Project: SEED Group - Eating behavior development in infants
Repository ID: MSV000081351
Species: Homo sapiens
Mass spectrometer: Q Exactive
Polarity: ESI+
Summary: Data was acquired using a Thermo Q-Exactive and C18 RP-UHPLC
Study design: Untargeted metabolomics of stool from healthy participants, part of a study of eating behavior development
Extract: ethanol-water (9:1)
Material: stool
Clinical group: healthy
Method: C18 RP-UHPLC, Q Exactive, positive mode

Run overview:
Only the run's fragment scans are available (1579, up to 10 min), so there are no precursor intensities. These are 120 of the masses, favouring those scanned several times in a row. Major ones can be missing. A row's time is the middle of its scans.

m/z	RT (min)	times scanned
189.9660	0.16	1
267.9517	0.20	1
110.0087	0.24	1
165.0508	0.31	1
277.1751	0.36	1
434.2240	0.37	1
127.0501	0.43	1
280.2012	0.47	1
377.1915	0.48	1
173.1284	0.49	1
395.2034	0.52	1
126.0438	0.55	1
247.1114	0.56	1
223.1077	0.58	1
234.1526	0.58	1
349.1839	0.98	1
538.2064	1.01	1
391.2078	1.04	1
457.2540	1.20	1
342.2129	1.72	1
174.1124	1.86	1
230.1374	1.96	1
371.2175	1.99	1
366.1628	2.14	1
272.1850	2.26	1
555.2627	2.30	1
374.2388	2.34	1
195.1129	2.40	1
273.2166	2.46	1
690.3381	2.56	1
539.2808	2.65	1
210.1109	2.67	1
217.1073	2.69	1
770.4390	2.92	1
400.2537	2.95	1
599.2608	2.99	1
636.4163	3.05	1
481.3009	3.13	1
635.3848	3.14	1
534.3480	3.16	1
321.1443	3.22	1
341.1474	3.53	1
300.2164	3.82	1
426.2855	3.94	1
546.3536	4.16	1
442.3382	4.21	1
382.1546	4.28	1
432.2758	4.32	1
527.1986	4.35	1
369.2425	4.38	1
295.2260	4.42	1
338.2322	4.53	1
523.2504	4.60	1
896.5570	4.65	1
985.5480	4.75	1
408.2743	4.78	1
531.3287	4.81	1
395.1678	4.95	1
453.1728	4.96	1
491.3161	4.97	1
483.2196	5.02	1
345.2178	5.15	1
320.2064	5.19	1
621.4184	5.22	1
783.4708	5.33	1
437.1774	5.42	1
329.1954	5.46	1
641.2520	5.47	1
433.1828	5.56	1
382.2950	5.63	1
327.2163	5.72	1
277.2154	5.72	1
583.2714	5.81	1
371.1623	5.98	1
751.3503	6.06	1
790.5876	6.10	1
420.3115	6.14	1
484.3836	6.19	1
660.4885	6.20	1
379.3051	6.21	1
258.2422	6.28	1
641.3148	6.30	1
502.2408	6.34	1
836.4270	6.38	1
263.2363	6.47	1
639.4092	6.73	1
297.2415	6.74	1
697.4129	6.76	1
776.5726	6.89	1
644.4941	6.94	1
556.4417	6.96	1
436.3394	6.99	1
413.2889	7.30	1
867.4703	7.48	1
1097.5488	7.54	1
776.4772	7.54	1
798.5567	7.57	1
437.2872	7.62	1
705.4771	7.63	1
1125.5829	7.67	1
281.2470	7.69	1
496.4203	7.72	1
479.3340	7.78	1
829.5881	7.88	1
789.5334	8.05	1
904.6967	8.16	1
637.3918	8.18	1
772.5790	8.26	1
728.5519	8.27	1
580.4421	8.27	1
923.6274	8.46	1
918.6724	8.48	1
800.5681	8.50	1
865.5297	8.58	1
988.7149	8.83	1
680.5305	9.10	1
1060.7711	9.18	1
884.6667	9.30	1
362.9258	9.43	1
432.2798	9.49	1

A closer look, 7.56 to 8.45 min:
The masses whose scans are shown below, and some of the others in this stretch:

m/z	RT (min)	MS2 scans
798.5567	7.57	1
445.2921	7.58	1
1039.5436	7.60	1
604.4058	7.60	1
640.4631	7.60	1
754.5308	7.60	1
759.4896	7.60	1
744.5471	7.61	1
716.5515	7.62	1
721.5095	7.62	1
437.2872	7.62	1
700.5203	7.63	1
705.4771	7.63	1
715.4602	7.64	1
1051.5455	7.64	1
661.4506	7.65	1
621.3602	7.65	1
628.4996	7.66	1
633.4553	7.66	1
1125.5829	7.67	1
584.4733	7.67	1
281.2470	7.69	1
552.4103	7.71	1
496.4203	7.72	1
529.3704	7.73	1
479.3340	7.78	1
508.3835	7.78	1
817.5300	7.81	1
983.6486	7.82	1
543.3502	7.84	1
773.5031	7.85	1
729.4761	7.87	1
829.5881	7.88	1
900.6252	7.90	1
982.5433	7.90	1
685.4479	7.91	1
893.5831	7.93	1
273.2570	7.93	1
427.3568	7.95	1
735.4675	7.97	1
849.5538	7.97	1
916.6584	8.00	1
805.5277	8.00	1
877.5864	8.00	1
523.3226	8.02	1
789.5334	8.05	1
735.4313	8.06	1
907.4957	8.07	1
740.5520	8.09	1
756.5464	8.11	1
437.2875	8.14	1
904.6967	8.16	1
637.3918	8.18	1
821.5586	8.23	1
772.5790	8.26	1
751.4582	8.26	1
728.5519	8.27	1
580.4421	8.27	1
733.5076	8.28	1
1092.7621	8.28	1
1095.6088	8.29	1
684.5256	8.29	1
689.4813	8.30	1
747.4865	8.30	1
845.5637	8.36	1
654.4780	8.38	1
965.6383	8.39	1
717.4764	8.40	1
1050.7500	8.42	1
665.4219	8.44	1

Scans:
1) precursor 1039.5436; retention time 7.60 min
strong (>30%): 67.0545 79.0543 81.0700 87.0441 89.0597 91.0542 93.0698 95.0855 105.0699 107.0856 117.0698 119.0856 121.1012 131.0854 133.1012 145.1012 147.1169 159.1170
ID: Small ions: 159.1170 C12H15+, 147.1169 C11H15+, 145.1012 C11H13+, 131.0854 C10H11+, 121.1012 C9H13+, 119.0856 C9H11+, 117.0698 C9H9+, 107.0856 C8H11+, 105.0699 C8H9+, 95.0855 C7H11+, 93.0698 C7H9+, 91.0542 C7H7+, 89.0597 C4H9O2+, 87.0441 C4H7O2+, 81.0700 C6H9+, 79.0543 C6H7+, 67.0545 C5H7+. Possible markers: 91.0542 (benzyl or tropylium), 89.0597 (polyethylene glycol unit).

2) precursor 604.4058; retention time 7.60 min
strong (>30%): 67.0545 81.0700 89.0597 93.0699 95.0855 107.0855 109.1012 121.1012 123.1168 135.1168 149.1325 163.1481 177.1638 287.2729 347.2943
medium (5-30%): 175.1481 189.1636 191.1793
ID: Ion formula probably C31H58NO10+.
Annotated peaks:
- 347.2943 C23H39O2+
- 287.2729 C21H35+
- 191.1793 C14H23+
- 189.1636 C14H21+
- 177.1638 C13H21+
- 175.1481 C13H19+
- 163.1481 C12H19+
- 149.1325 C11H17+
- 135.1168 C10H15+
- 123.1168 C9H15+
- 121.1012 C9H13+
- 109.1012 C8H13+
- 107.0855 C8H11+
- 95.0855 C7H11+
- 93.0699 C7H9+
- 89.0597 C4H9O2+
- 81.0700 C6H9+
- 67.0545 C5H7+

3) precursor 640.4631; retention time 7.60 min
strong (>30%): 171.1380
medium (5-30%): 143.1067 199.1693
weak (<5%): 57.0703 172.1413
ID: Tentatively CCCCCCCC(=O)OCCOCCOCCOCCOCCOCCOCCOCCOC(=O)CCCCCCC or a related isomer (C32H62O11, [M+NH4]+).
Structure candidates for C32H62O11 [M+NH4]+, most likely first:
- CCCCCCCC(=O)OCCOCCOCCOCCOCCOCCOCCOCCOC(=O)CCCCCCC (0.35)
- CCCCCCCCCC(=O)OCCOCCOCCOCCOCCOCCOCCOCCOC(=O)CCCCC (0.32)
- other (0.33)
Annotated peaks:
- 199.1693 C12H23O2+
- 171.1380 C10H19O2+
- 143.1067 C8H15O2+

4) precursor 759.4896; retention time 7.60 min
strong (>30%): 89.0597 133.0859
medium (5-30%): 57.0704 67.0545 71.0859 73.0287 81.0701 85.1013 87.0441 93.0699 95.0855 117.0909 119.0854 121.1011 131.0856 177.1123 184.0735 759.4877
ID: C38H72NaO13+; most likely C38H72O13 as [M+Na]+. No structure assigned. This ion alone may not settle the call.
Annotated peaks:
- 759.4877 C38H72NaO13+ precursor
- 177.1123 C8H17O4+
- 131.0856 C10H11+
- 121.1011 C9H13+
- 119.0854 C9H11+
- 117.0909 C6H13O2+
- 95.0855 C7H11+
- 93.0699 C7H9+
- 89.0597 C4H9O2+
- 87.0441 C4H7O2+
- 85.1013 C6H13+
- 81.0701 C6H9+
- 73.0287 C3H5O2+
- 71.0859 C5H11+
- 67.0545 C5H7+
- 57.0704 C4H9+

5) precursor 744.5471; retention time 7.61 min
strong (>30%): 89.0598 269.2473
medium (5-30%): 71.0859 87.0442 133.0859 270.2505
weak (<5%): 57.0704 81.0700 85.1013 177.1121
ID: C37H78NO13+; most likely C37H74O13 as [M+NH4]+. No structure assigned.
Structure candidates for C37H74O13 [M+NH4]+, most likely first:
- CCCCCCCCCCCCCCC(=O)OCCOCCOCCOCCOCCOCCOCCOCCOCCOCCOCCO (in silico) (0.19)
- other (0.81)
Annotated peaks:
- 269.2473 C17H33O2+
- 177.1121 C8H17O4+
- 89.0598 C4H9O2+
- 87.0442 C4H7O2+
- 71.0859 C5H11+
- 57.0704 C4H9+

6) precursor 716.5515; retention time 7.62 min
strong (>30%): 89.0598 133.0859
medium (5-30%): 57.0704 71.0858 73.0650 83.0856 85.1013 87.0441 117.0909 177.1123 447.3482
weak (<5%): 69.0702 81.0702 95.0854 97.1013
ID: Tentatively CCCCCCCCCCCCCCOCCOCCOCCOCCOCCOCCOCCOCCOCCOCCOCCO or a related isomer (C36H74O12, [M+NH4]+). Class: Organooxygen compounds.
Annotated peaks:
- 177.1123 C8H17O4+
- 117.0909 C6H13O2+
- 97.1013 C7H13+
- 95.0854 C7H11+
- 89.0598 C4H9O2+
- 87.0441 C4H7O2+
- 85.1013 C6H13+
- 83.0856 C6H11+
- 73.0650 C4H9O+
- 71.0858 C5H11+
- 57.0704 C4H9+

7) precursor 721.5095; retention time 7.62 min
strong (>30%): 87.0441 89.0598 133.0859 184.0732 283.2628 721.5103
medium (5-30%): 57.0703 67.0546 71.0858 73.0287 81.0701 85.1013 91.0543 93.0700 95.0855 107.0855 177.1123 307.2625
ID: Appears at about the same time as scan 6, and the two masses fit one molecule, C36H74O12, as [M+NH4]+ there and [M+Na]+ here. From this scan alone: Candidate ion formulas, none certain: C38H73O12+ 0.68. If right, neutral C38H72O12, [M+H]+. Under C38H73O12+: peaks explained: 307.2625 C20H35O2+, 283.2628 C18H35O2+, 177.1123 C8H17O4+, 107.0855 C8H11+, 95.0855 C7H11+, 93.0700 C7H9+, 91.0543 C7H7+, 89.0598 C4H9O2+, 87.0441 C4H7O2+, 85.1013 C6H13+, 81.0701 C6H9+, 73.0287 C3H5O2+, 71.0858 C5H11+, 67.0546 C5H7+, 57.0703 C4H9+.

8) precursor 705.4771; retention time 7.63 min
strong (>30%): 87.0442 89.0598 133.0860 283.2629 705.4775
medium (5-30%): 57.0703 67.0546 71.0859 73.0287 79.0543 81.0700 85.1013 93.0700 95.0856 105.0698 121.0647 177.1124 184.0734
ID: C35H70NaO12+; most likely C35H70O12 as [M+Na]+. No structure assigned. This ion alone may not settle the call.
Annotated peaks:
- 705.4775 C35H70NaO12+ precursor
- 283.2629 C18H35O2+
- 177.1124 C8H17O4+
- 121.0647 C8H9O+
- 105.0698 C8H9+
- 95.0856 C7H11+
- 93.0700 C7H9+
- 89.0598 C4H9O2+
- 87.0442 C4H7O2+
- 85.1013 C6H13+
- 81.0700 C6H9+
- 79.0543 C6H7+
- 73.0287 C3H5O2+
- 71.0859 C5H11+
- 67.0546 C5H7+
- 57.0703 C4H9+

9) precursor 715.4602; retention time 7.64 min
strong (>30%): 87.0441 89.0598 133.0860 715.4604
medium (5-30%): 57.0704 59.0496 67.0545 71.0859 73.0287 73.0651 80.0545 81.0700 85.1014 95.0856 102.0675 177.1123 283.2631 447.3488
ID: C36H68NaO12+; most likely C36H68O12 as [M+Na]+. No structure assigned. This ion alone may not settle the call.
Annotated peaks:
- 715.4604 C36H68NaO12+ precursor
- 283.2631 C18H35O2+
- 177.1123 C8H17O4+
- 95.0856 C7H11+
- 89.0598 C4H9O2+
- 87.0441 C4H7O2+
- 85.1014 C6H13+
- 81.0700 C6H9+
- 73.0651 C4H9O+
- 73.0287 C3H5O2+
- 71.0859 C5H11+
- 67.0545 C5H7+
- 59.0496 C3H7O+
- 57.0704 C4H9+

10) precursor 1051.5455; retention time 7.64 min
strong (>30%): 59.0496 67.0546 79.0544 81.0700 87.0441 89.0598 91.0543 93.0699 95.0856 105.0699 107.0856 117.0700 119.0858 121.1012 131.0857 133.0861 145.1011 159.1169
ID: Small ions: 159.1169 C12H15+, 145.1011 C11H13+, 131.0857 C10H11+, 121.1012 C9H13+, 119.0858 C9H11+, 117.0700 C9H9+, 107.0856 C8H11+, 105.0699 C8H9+, 95.0856 C7H11+, 93.0699 C7H9+, 91.0543 C7H7+, 89.0598 C4H9O2+, 87.0441 C4H7O2+, 81.0700 C6H9+, 79.0544 C6H7+, 67.0546 C5H7+, 59.0496 C3H7O+. Possible markers: 91.0543 (benzyl or tropylium), 89.0598 (polyethylene glycol unit).

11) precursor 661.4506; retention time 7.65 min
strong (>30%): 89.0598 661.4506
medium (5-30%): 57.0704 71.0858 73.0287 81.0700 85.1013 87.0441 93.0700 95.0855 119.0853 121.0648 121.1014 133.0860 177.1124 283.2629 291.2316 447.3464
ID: C33H66NaO11+; most likely C33H66O11 as [M+Na]+. No structure assigned. This ion alone may not settle the call.
Annotated peaks:
- 661.4506 C33H66NaO11+ precursor
- 291.2316 C19H31O2+
- 283.2629 C18H35O2+
- 177.1124 C8H17O4+
- 121.1014 C9H13+
- 121.0648 C8H9O+
- 119.0853 C9H11+
- 95.0855 C7H11+
- 93.0700 C7H9+
- 89.0598 C4H9O2+
- 87.0441 C4H7O2+
- 85.1013 C6H13+
- 81.0700 C6H9+
- 73.0287 C3H5O2+
- 71.0858 C5H11+
- 57.0704 C4H9+

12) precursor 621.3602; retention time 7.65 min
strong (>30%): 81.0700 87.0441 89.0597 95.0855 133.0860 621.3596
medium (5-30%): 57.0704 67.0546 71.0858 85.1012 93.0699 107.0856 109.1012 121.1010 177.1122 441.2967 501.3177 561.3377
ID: Losses from the precursor: C2H4O2 to 561.3377, C6H12O6 to 441.2967. Small ions: 121.1010 C9H13+, 109.1012 C8H13+, 107.0856 C8H11+, 95.0855 C7H11+, 93.0699 C7H9+, 89.0597 C4H9O2+, 87.0441 C4H7O2+, 85.1012 C6H13+, 81.0700 C6H9+, 71.0858 C5H11+, 67.0546 C5H7+, 57.0704 C4H9+. Possible markers: 89.0597 (polyethylene glycol unit). Candidate ion formulas, none certain: C29H53N2O12+ 0.08.

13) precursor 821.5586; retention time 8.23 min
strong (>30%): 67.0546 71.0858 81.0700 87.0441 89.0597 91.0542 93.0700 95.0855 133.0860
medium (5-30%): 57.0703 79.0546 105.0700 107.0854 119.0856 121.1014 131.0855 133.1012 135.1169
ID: C41H82NaO14+; most likely C41H82O14 as [M+Na]+. No structure assigned. This ion alone may not settle the call.
Annotated peaks:
- 135.1169 C10H15+
- 131.0855 C10H11+
- 121.1014 C9H13+
- 119.0856 C9H11+
- 107.0854 C8H11+
- 105.0700 C8H9+
- 95.0855 C7H11+
- 93.0700 C7H9+
- 91.0542 C7H7+
- 89.0597 C4H9O2+
- 87.0441 C4H7O2+
- 81.0700 C6H9+
- 79.0546 C6H7+
- 71.0858 C5H11+
- 67.0546 C5H7+
- 57.0703 C4H9+

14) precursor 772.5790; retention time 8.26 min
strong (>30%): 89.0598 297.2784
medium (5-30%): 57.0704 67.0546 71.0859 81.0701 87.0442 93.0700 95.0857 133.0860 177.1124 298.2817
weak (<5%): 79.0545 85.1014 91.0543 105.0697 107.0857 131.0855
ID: Ion formula probably C39H82NO13+.
Structure candidates for C39H78O13 [M+NH4]+, most likely first:
- CCCCCCCCCCCCCCCCC(=O)OCCOCCOCCOCCOCCOCCOCCOCCOCCOCCOCCO (in silico) (0.20)
- other (0.80)
Annotated peaks:
- 297.2784 C19H37O2+
- 177.1124 C8H17O4+
- 95.0857 C7H11+
- 93.0700 C7H9+
- 89.0598 C4H9O2+
- 87.0442 C4H7O2+
- 85.1014 C6H13+
- 81.0701 C6H9+
- 79.0545 C6H7+
- 71.0859 C5H11+
- 67.0546 C5H7+
- 57.0704 C4H9+

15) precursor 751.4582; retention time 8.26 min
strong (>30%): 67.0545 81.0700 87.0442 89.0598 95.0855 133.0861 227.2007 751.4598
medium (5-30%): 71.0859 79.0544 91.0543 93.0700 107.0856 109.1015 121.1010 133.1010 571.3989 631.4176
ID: Ion formula probably C41H67O12+. A better scan would help confirm this.
Annotated peaks:
- 751.4598 C41H67O12+ precursor
- 631.4176 C37H59O8+
- 571.3989 C35H55O6+
- 227.2007 C14H27O2+
- 121.1010 C9H13+
- 109.1015 C8H13+
- 107.0856 C8H11+
- 95.0855 C7H11+
- 93.0700 C7H9+
- 91.0543 C7H7+
- 87.0442 C4H7O2+
- 81.0700 C6H9+
- 79.0544 C6H7+
- 71.0859 C5H11+
- 67.0545 C5H7+

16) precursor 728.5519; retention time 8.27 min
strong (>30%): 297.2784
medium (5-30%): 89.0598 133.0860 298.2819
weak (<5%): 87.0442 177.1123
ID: C37H78NO12+; most likely C37H74O12 as [M+NH4]+. No structure assigned.
Structure candidates for C37H74O12 [M+NH4]+, most likely first:
- CCCCCCCCCCCCCCCCC(=O)OCCOCCOCCOCCOCCOCCOCCOCCOCCOCCO (in silico) (0.19)
- other (0.81)
Annotated peaks:
- 297.2784 C19H37O2+
- 89.0598 C4H9O2+

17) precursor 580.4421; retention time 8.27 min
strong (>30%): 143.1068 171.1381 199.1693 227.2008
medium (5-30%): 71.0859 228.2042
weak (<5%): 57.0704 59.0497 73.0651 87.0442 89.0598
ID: [M+NH4]+ of C30H58O9; probably CCCCCCCCCCCC(=O)OCCOCCOCCOCCOCCOCCOC(=O)CCCCC or a near isomer.
Annotated peaks:
- 227.2008 C14H27O2+
- 199.1693 C12H23O2+
- 171.1381 C10H19O2+
- 143.1068 C8H15O2+
- 89.0598 C4H9O2+
- 87.0442 C4H7O2+
- 71.0859 C5H11+

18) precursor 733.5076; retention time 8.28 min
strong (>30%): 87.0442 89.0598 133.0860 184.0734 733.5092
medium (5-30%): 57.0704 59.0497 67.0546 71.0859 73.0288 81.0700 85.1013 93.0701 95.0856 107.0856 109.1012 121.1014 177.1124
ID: Appears at about the same time as scan 16, and the two masses fit one molecule, C37H74O12, as [M+NH4]+ there and [M+Na]+ here. Going by this scan only: Small ions: 121.1014 C9H13+, 109.1012 C8H13+, 107.0856 C8H11+, 95.0856 C7H11+, 93.0701 C7H9+, 89.0598 C4H9O2+, 87.0442 C4H7O2+, 85.1013 C6H13+, 81.0700 C6H9+, 73.0288 C3H5O2+, 71.0859 C5H11+, 67.0546 C5H7+, 59.0497 C3H7O+, 57.0704 C4H9+. Possible markers: 89.0598 (polyethylene glycol unit).

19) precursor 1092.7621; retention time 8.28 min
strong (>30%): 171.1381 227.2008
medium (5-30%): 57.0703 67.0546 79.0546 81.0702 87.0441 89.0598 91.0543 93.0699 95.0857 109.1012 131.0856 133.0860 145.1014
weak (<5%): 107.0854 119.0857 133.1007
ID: Ion formula probably C54H110NO20+.
Structure candidates for C54H106O20 [M+NH4]+, most likely first:
- CCCCCCCCCCCC(=O)OCCOCCOCCOCCOCCOCCOCCOCCOCCOCCOCCOCCOCCOCCOCCOCCOCCOC(=O)CCCCCCC (in silico) (0.14)
- CCCCCCCCCCCC(=O)OCCOCCOCCOCCOCCOCCOCCOCCOCCOCCOCCOCCOCCOCCOCCOCCOCCOC(=O)C(CC)CCCC (in silico) (0.03)
- other (0.83)
Annotated peaks:
- 227.2008 C14H27O2+
- 171.1381 C10H19O2+
- 145.1014 C11H13+
- 131.0856 C10H11+
- 119.0857 C9H11+
- 109.1012 C8H13+
- 107.0854 C8H11+
- 95.0857 C7H11+
- 93.0699 C7H9+
- 91.0543 C7H7+
- 89.0598 C4H9O2+
- 87.0441 C4H7O2+
- 81.0702 C6H9+
- 79.0546 C6H7+
- 67.0546 C5H7+
- 57.0703 C4H9+

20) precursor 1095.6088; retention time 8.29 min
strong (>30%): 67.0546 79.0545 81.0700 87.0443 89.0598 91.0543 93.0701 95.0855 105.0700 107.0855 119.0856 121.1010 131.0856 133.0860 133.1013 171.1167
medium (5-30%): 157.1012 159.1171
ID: Small ions: 171.1167 C13H15+, 159.1171 C12H15+, 157.1012 C12H13+, 131.0856 C10H11+, 121.1010 C9H13+, 119.0856 C9H11+, 107.0855 C8H11+, 105.0700 C8H9+, 95.0855 C7H11+, 93.0701 C7H9+, 91.0543 C7H7+, 89.0598 C4H9O2+, 87.0443 C4H7O2+, 81.0700 C6H9+, 79.0545 C6H7+, 67.0546 C5H7+. Possible markers: 91.0543 (benzyl or tropylium), 89.0598 (polyethylene glycol unit).

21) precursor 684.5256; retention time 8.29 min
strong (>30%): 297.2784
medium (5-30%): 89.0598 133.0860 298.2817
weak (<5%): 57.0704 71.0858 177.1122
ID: Small ions: 89.0598 C4H9O2+. Possible markers: 89.0598 (polyethylene glycol unit). Candidate ion formulas, none certain: C35H74NO11+ 0.38.

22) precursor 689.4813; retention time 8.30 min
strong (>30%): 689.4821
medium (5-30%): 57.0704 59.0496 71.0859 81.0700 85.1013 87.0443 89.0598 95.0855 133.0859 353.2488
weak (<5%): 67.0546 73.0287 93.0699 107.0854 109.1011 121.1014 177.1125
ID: Small ions: 121.1014 C9H13+, 109.1011 C8H13+, 107.0854 C8H11+, 95.0855 C7H11+, 93.0699 C7H9+, 89.0598 C4H9O2+, 87.0443 C4H7O2+, 85.1013 C6H13+, 81.0700 C6H9+, 73.0287 C3H5O2+, 71.0859 C5H11+, 67.0546 C5H7+, 59.0496 C3H7O+, 57.0704 C4H9+. Possible markers: 89.0598 (polyethylene glycol unit). Candidate ion formulas, none certain: C37H69O11+ 0.34.

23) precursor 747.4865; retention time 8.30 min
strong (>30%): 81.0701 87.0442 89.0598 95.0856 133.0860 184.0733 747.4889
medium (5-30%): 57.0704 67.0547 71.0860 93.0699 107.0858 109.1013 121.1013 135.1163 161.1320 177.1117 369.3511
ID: Small ions: 161.1320 C12H17+, 135.1163 C10H15+, 121.1013 C9H13+, 109.1013 C8H13+, 107.0858 C8H11+, 95.0856 C7H11+, 93.0699 C7H9+, 89.0598 C4H9O2+, 87.0442 C4H7O2+, 81.0701 C6H9+, 71.0860 C5H11+, 67.0547 C5H7+, 57.0704 C4H9+. Possible markers: 89.0598 (polyethylene glycol unit). Candidate ion formulas, none certain: C39H71O13+ 0.23.

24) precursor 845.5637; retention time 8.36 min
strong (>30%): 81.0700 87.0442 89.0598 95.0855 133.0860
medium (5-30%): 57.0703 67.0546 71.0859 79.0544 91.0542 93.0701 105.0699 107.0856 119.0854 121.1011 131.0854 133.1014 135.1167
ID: Small ions: 135.1167 C10H15+, 131.0854 C10H11+, 121.1011 C9H13+, 119.0854 C9H11+, 107.0856 C8H11+, 105.0699 C8H9+, 95.0855 C7H11+, 93.0701 C7H9+, 91.0542 C7H7+, 89.0598 C4H9O2+, 87.0442 C4H7O2+, 81.0700 C6H9+, 79.0544 C6H7+, 71.0859 C5H11+, 67.0546 C5H7+, 57.0703 C4H9+. Possible markers: 91.0542 (benzyl or tropylium), 89.0598 (polyethylene glycol unit).

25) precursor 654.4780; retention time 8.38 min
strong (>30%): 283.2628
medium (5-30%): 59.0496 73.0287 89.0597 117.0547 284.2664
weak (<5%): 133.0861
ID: Tentatively CCCCCCCCCCCCCCCC(=O)OCCOCCOCCOCCOCCOCCOCCOCC(=O)OC or a related isomer (C33H64O11, [M+NH4]+).
Annotated peaks:
- 283.2628 C18H35O2+
- 117.0547 C5H9O3+
- 89.0597 C4H9O2+
- 73.0287 C3H5O2+
- 59.0496 C3H7O+

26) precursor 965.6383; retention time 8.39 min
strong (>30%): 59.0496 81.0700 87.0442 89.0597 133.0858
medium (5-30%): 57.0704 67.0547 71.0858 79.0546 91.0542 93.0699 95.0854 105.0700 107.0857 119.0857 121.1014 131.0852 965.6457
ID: Small ions: 131.0852 C10H11+, 121.1014 C9H13+, 119.0857 C9H11+, 107.0857 C8H11+, 105.0700 C8H9+, 95.0854 C7H11+, 93.0699 C7H9+, 91.0542 C7H7+, 89.0597 C4H9O2+, 87.0442 C4H7O2+, 81.0700 C6H9+, 79.0546 C6H7+, 71.0858 C5H11+, 67.0547 C5H7+, 59.0496 C3H7O+, 57.0704 C4H9+. Possible markers: 91.0542 (benzyl or tropylium), 89.0597 (polyethylene glycol unit).

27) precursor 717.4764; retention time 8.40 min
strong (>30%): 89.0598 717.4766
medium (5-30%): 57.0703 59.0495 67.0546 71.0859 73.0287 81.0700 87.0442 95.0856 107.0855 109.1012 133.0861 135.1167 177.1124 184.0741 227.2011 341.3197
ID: C36H70NaO12+; most likely C36H70O12 as [M+Na]+. No structure assigned. A better scan would help confirm this.
Structure candidates for C36H70O12 [M+Na]+, most likely first:
- CCCCCCCCCCCCCCCCCC(=O)OCCOCCOCCOCCOCCOCCOCCOCCOCC(=O)O (0.35)
- other (0.65)
Annotated peaks:
- 717.4766 C36H70NaO12+ precursor
- 227.2011 C14H27O2+
- 177.1124 C8H17O4+
- 135.1167 C10H15+
- 109.1012 C8H13+
- 107.0855 C8H11+
- 95.0856 C7H11+
- 89.0598 C4H9O2+
- 87.0442 C4H7O2+
- 81.0700 C6H9+
- 73.0287 C3H5O2+
- 71.0859 C5H11+
- 67.0546 C5H7+
- 59.0495 C3H7O+
- 57.0703 C4H9+

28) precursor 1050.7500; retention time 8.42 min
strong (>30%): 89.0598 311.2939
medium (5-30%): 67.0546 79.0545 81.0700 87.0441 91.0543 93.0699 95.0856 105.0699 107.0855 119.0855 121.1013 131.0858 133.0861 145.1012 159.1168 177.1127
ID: C52H108NO19+; most likely C52H104O19 as [M+NH4]+. No structure assigned. A better scan would help confirm this.
Structure candidates for C52H104O19 [M+NH4]+, most likely first:
- CCCCCCCCCCCCCCCCCC(=O)OCCOCCOCCOCCOCCOCCOCCOCCOCCOCCOCCOCCOCCOCCOCCOCCOCCO (in silico) (0.15)
- other (0.85)
Annotated peaks:
- 311.2939 C20H39O2+
- 177.1127 C8H17O4+
- 159.1168 C12H15+
- 145.1012 C11H13+
- 131.0858 C10H11+
- 121.1013 C9H13+
- 119.0855 C9H11+
- 107.0855 C8H11+
- 105.0699 C8H9+
- 95.0856 C7H11+
- 93.0699 C7H9+
- 91.0543 C7H7+
- 89.0598 C4H9O2+
- 87.0441 C4H7O2+
- 81.0700 C6H9+
- 79.0545 C6H7+
- 67.0546 C5H7+

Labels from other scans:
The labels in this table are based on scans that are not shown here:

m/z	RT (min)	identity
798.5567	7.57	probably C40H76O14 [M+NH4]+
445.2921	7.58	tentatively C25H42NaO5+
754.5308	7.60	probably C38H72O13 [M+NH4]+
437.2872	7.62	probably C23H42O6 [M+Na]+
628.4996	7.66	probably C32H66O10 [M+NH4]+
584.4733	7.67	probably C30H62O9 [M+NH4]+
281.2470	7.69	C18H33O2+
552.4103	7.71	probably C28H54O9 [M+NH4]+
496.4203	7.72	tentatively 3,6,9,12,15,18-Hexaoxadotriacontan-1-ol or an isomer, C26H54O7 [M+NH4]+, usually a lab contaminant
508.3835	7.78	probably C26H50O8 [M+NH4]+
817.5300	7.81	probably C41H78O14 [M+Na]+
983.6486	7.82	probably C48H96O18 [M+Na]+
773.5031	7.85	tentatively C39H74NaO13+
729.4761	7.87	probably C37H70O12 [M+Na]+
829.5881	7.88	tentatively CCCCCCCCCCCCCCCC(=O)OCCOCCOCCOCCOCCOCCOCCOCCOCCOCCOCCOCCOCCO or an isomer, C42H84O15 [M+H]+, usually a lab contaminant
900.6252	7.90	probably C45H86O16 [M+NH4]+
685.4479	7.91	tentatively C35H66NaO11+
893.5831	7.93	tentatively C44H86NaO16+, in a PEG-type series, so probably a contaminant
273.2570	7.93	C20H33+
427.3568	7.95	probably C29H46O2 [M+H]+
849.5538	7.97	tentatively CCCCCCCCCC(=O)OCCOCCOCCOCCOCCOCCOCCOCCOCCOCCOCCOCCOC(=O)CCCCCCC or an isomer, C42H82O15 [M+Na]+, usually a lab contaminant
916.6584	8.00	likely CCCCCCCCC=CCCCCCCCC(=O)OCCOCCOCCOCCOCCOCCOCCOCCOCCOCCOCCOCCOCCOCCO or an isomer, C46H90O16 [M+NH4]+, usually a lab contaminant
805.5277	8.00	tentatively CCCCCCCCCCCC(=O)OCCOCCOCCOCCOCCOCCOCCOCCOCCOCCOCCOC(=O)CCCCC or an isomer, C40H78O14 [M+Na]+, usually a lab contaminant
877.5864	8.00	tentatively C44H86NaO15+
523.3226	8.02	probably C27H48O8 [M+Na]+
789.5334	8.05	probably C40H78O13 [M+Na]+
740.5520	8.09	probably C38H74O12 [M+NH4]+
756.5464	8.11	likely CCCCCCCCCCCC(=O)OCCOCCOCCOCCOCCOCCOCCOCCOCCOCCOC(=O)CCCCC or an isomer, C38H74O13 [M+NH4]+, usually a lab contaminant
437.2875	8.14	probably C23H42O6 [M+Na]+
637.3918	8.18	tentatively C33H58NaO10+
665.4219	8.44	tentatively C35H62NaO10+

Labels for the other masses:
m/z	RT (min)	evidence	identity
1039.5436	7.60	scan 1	no label
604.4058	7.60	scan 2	tentatively C31H58NO10+
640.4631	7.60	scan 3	tentatively CCCCCCCC(=O)OCCOCCOCCOCCOCCOCCOCCOCCOC(=O)CCCCCCC or an isomer, C32H62O11 [M+NH4]+, usually a lab contaminant
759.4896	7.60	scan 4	probably C38H72O13 [M+Na]+
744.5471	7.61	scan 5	probably C37H74O13 [M+NH4]+
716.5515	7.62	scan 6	tentatively CCCCCCCCCCCCCCOCCOCCOCCOCCOCCOCCOCCOCCOCCOCCOCCO or an isomer, C36H74O12 [M+NH4]+, usually a lab contaminant
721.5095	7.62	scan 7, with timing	probably [M+Na]+ of the molecule that gives 716.5515 (C36H74O12), usually a lab contaminant
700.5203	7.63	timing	probably [M+NH4]+ of the molecule that gives 705.4771 (C35H70O12)
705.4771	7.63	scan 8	probably C35H70O12 [M+Na]+
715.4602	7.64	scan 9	probably C36H68O12 [M+Na]+
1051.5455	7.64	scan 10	no label
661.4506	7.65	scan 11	probably C33H66O11 [M+Na]+
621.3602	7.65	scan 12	no label
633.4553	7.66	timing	probably [M+Na]+ of the molecule that gives 628.4996 (C32H66O10)
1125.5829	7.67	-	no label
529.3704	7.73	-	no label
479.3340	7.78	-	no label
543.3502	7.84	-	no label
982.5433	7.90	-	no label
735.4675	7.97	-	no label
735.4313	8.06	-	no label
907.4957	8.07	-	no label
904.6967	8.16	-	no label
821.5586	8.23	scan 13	probably C41H82O14 [M+Na]+
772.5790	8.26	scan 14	tentatively C39H82NO13+
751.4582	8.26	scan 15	tentatively C41H67O12+
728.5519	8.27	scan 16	probably C37H74O12 [M+NH4]+
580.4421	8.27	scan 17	likely CCCCCCCCCCCC(=O)OCCOCCOCCOCCOCCOCCOC(=O)CCCCC or an isomer, C30H58O9 [M+NH4]+, usually a lab contaminant
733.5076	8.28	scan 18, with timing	probably [M+Na]+ of the molecule that gives 728.5519 (C37H74O12)
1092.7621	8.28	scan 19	tentatively C54H110NO20+
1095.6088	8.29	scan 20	no label
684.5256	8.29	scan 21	no label
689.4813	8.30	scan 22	no label
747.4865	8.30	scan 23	no label
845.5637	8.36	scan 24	no label
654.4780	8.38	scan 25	tentatively CCCCCCCCCCCCCCCC(=O)OCCOCCOCCOCCOCCOCCOCCOCC(=O)OC or an isomer, C33H64O11 [M+NH4]+, usually a lab contaminant
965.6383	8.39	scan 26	no label
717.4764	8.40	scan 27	probably C36H70O12 [M+Na]+, in a PEG-type series, so probably a contaminant
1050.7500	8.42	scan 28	probably C52H104O19 [M+NH4]+

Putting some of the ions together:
- At 7.62 min, 2 masses probably come from one molecule, tentatively CCCCCCCCCCCCCCOCCOCCOCCOCCOCCOCCOCCOCCOCCOCCOCCO or an isomer (C36H74O12), usually a lab contaminant: 716.5515 [M+NH4]+ and 721.5095 [M+Na]+.
- At 7.63 min, 2 masses probably come from one molecule, C35H70O12: 705.4771 [M+Na]+ and 700.5203 [M+NH4]+.
- At 7.66 min, 2 masses probably come from one molecule, C32H66O10: 628.4996 [M+NH4]+ and 633.4553 [M+Na]+.
- At 8.27 min, 2 masses probably come from one molecule, C37H74O12: 728.5519 [M+NH4]+ and 733.5076 [M+Na]+.